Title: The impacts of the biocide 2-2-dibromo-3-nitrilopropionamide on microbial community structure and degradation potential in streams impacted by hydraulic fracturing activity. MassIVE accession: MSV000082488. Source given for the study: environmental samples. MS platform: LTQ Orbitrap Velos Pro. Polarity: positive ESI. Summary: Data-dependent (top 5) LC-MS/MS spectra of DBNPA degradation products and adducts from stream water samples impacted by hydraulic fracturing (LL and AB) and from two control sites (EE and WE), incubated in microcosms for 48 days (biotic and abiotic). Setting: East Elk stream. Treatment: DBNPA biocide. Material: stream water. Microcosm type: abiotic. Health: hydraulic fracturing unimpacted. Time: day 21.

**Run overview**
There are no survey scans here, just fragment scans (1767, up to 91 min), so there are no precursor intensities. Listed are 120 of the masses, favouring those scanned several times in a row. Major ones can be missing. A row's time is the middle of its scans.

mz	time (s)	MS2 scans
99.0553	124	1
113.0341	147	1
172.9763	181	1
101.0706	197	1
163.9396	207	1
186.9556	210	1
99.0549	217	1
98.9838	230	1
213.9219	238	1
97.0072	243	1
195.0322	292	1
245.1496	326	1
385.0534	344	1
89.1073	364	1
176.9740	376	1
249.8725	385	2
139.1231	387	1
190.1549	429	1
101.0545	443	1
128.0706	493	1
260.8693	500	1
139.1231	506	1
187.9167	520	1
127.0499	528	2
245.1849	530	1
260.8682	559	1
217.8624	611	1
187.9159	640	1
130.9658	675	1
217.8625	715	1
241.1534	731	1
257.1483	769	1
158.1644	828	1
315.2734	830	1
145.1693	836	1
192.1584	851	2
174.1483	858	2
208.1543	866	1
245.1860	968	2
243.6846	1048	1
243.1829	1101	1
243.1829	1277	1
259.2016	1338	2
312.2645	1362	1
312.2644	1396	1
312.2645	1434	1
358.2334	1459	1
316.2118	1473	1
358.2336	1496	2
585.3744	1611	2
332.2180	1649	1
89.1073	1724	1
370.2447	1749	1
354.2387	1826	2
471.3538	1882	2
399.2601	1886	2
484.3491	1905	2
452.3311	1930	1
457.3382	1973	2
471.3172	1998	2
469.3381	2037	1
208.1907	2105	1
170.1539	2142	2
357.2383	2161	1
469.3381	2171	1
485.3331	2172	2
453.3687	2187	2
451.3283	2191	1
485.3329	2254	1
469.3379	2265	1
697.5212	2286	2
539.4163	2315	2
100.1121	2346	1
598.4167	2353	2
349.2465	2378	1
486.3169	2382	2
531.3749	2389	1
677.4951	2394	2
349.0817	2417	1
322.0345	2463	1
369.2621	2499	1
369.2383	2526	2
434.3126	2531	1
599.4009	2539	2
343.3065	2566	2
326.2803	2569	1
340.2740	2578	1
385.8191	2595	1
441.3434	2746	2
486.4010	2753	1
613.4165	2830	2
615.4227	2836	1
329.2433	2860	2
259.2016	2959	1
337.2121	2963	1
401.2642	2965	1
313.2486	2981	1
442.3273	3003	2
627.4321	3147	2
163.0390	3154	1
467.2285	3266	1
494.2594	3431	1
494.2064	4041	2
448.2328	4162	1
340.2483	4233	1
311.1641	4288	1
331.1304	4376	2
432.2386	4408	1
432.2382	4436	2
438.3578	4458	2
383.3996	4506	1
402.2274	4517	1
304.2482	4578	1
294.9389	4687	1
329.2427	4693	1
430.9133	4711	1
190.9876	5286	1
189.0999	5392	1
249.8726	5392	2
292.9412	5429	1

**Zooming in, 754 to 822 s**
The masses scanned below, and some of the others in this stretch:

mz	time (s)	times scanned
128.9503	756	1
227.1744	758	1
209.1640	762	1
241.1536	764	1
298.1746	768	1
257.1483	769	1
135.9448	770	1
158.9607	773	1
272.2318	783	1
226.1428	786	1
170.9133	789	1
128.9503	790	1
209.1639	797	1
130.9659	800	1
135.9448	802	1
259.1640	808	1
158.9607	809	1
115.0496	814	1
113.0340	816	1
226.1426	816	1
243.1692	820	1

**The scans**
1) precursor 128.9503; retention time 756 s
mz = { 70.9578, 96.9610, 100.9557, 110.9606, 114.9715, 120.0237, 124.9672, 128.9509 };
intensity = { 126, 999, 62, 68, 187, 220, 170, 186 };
Reads as inorganic or metal-containing ion. Confidence 0.80.

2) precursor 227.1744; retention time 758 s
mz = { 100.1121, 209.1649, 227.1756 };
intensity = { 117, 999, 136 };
C12H23N2O2+; most likely C12H22N2O2 as [M+H]+. No structure assigned. Confidence 0.80.
Assigned peaks: 100.1121 C6H14N+ | 209.1649 C12H21N2O+ (loss of H2O) | 227.1756 C12H23N2O2+ precursor
Structure candidates for C12H22N2O2 [M+H]+, most likely first: 1,8-diazacyclotetradecane-2,7-dione, O=C1CCCCC(=O)NCCCCCCN1 0.23 | not listed 0.77

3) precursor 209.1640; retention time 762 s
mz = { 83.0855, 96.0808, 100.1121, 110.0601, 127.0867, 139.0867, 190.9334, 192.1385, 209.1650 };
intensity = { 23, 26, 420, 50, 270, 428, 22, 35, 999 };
C12H21N2O+; most likely C12H20N2O as [M+H]+. No structure assigned. Confidence 0.92.
Assigned peaks: 83.0855 C6H11+ | 96.0808 C6H10N+ | 100.1121 C6H14N+ | 110.0601 C6H8NO+ (loss of C6H13N) | 127.0867 C6H11N2O+ (loss of C6H10) | 139.0867 C7H11N2O+ (loss of C5H10) | 192.1385 C12H18NO+ (loss of NH3) | 209.1650 C12H21N2O+ precursor

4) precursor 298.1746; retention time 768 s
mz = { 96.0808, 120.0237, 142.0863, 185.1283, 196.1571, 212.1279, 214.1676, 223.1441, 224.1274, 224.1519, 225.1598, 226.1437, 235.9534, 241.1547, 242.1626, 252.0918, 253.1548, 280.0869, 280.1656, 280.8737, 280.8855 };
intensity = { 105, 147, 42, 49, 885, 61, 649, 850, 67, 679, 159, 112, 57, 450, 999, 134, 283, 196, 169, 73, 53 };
Losses from the precursor: H2O to 280.1656, CH3NO to 253.1548, C2H5NO2 to 223.1441. Ranked ion formulas (unconfirmed): C14H24N3O4+ 0.80. If right, neutral C14H23N3O4, [M+H]+. Under C14H24N3O4+: assigned product ions: 280.1656 C14H22N3O3+, 253.1548 C13H21N2O3+, 241.1547 C12H21N2O3+, 226.1437 C12H20NO3+, 225.1598 C12H21N2O2+, 224.1274 C12H18NO3+, 223.1441 C12H19N2O2+, 212.1279 C11H18NO3+, 185.1283 C9H17N2O2+, 142.0863 C7H12NO2+, 96.0808 C6H10N+.

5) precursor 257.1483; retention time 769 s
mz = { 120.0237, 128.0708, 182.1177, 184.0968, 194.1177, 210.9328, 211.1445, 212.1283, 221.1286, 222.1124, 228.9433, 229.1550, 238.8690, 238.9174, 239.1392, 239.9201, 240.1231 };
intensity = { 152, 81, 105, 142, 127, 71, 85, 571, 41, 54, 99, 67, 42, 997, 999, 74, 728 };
Best ion formula, uncertain: C12H21N2O4+. Confidence 0.84.
Assigned peaks: 128.0708 C6H10NO2+ | 182.1177 C10H16NO2+ (loss of C2H5NO2) | 184.0968 C9H14NO3+ (loss of C3H7NO) | 194.1177 C11H16NO2+ (loss of CH5NO2) | 211.1445 C11H19N2O2+ (loss of CH2O2) | 212.1283 C11H18NO3+ (loss of CH3NO) | 221.1286 C12H17N2O2+ (loss of 2 H2O) | 222.1124 C12H16NO3+ (loss of H2O + NH3) | 229.1550 C11H21N2O3+ (loss of CO) | 239.1392 C12H19N2O3+ (loss of H2O) | 240.1231 C12H18NO4+ (loss of NH3)

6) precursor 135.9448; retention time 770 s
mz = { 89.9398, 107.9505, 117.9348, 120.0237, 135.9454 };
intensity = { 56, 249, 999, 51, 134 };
Reads as inorganic or metal-containing ion. Confidence 0.80.

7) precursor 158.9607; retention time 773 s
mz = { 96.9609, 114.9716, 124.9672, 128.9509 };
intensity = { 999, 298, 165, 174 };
Reads as inorganic or metal-containing ion. Confidence 0.80.

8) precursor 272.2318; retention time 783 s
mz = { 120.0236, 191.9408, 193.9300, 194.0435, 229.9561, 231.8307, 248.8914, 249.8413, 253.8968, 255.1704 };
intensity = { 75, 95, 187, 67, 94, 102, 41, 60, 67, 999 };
Best ion formula, uncertain: C14H30N3O2+. The call may need more than this one scan. Some main peaks are unassigned, so the spectrum may be mixed.

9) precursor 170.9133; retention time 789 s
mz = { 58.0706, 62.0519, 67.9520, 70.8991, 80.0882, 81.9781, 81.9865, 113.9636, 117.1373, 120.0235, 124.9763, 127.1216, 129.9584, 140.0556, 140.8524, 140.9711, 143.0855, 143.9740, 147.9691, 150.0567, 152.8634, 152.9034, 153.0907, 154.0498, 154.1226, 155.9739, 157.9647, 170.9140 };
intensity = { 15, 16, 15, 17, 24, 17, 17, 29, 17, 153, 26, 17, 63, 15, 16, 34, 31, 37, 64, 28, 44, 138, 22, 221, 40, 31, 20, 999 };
Reads as inorganic or metal-containing ion. Confidence 0.80.

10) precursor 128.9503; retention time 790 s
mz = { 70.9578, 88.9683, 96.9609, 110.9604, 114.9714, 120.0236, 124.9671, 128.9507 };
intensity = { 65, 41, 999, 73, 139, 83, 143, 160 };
Reads as inorganic or metal-containing ion. Confidence 0.80.

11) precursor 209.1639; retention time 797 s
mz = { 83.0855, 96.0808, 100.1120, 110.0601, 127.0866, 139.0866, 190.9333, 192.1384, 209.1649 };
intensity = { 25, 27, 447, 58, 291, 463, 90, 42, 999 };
C12H21N2O+; most likely C12H20N2O as [M+H]+. No structure assigned. Confidence 0.92.
Assigned peaks: 83.0855 C6H11+ | 96.0808 C6H10N+ | 100.1120 C6H14N+ | 110.0601 C6H8NO+ (loss of C6H13N) | 127.0866 C6H11N2O+ (loss of C6H10) | 139.0866 C7H11N2O+ (loss of C5H10) | 192.1384 C12H18NO+ (loss of NH3) | 209.1649 C12H21N2O+ precursor

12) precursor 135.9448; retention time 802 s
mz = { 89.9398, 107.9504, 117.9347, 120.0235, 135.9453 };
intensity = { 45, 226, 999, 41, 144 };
Reads as inorganic or metal-containing ion. Confidence 0.80.

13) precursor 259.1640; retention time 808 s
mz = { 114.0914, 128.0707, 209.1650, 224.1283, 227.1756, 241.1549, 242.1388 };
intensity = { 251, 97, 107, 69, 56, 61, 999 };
C12H23N2O4+; most likely C12H22N2O4 as [M+H]+. No structure assigned. Confidence 0.93.
Assigned peaks: 114.0914 C6H12NO+ | 128.0707 C6H10NO2+ | 224.1283 C12H18NO3+ (loss of H2O + NH3) | 241.1549 C12H21N2O3+ (loss of H2O) | 242.1388 C12H20NO4+ (loss of NH3)
Structure candidates for C12H22N2O4 [M+H]+, most likely first: NC(=O)CCCCC(=O)NCCCCCC(=O)O (in silico) 0.12 | not listed 0.88

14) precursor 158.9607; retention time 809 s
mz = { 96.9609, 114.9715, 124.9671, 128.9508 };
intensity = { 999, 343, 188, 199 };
Reads as inorganic or metal-containing ion. Confidence 0.80.

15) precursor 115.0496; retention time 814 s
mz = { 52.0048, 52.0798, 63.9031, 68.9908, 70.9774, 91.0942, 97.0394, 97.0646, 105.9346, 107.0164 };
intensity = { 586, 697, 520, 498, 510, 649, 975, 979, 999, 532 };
Composition C4H7N2O2+; not identified further. This scan alone may not settle the call. Some main peaks are unassigned, so the spectrum may be mixed.

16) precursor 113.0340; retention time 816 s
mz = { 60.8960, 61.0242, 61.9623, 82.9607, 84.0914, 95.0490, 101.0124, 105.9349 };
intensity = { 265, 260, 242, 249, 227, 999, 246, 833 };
Best ion formula, uncertain: C4H5N2O2+. Some main peaks are unassigned, so the spectrum may be mixed.

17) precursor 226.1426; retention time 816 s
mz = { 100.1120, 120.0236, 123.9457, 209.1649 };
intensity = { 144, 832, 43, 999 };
Best ion formula, uncertain: C12H20NO3+. Another ion of the same compound would help confirm this. Some main peaks are unassigned, so the spectrum may be mixed.

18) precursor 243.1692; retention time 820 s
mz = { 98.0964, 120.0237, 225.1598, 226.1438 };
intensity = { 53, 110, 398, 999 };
C12H23N2O3+; most likely C12H22N2O3 as [M+H]+. No structure assigned. Confidence 0.86.
Assigned peaks: 98.0964 C6H12N+ | 225.1598 C12H21N2O2+ (loss of H2O) | 226.1438 C12H20NO3+ (loss of NH3)
Structure candidates for C12H22N2O3 [M+H]+, most likely first: NCCCCCCNC(=O)CC=CCC(=O)O (in silico) 0.14 | not listed 0.86

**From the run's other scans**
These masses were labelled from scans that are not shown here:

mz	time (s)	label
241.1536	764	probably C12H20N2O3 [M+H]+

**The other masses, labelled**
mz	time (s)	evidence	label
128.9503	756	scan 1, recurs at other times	probably an inorganic or metal-containing ion (perhaps background, or a peak's tail)
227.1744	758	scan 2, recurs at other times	probably C12H22N2O2 [M+H]+ (perhaps background, or a peak's tail)
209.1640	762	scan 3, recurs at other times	probably C12H20N2O [M+H]+ (perhaps background, or a peak's tail)
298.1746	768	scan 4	not assigned
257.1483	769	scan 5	tentatively C12H21N2O4+
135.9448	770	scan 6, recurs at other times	probably an inorganic or metal-containing ion (perhaps background, or a peak's tail)
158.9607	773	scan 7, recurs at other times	probably an inorganic or metal-containing ion (perhaps background, or a peak's tail)
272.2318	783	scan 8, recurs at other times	tentatively C14H30N3O2+ (the spectrum may be mixed) (perhaps background, or a peak's tail)
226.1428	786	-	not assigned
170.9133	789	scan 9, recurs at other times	probably an inorganic or metal-containing ion (perhaps background, or a peak's tail)
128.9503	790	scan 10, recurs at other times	probably an inorganic or metal-containing ion (perhaps background, or a peak's tail)
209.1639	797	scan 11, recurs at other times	probably C12H20N2O [M+H]+ (perhaps background, or a peak's tail)
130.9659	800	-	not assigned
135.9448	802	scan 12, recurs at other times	probably an inorganic or metal-containing ion (perhaps background, or a peak's tail)
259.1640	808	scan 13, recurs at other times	probably C12H22N2O4 [M+H]+ (perhaps background, or a peak's tail)
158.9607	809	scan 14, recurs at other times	probably an inorganic or metal-containing ion (perhaps background, or a peak's tail)
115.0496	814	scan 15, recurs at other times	probably C4H7N2O2+ (the spectrum may be mixed) (perhaps background, or a peak's tail)
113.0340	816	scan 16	tentatively C4H5N2O2+ (the spectrum may be mixed)
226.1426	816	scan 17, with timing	probably [M+H-NH3]+ of the molecule that gives 243.1692 (C12H22N2O3)
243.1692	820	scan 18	probably C12H22N2O3 [M+H]+

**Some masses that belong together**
- At 820 s, 2 masses probably come from one molecule, C12H22N2O3: 243.1692 [M+H]+ and 226.1426 [M+H-NH3]+.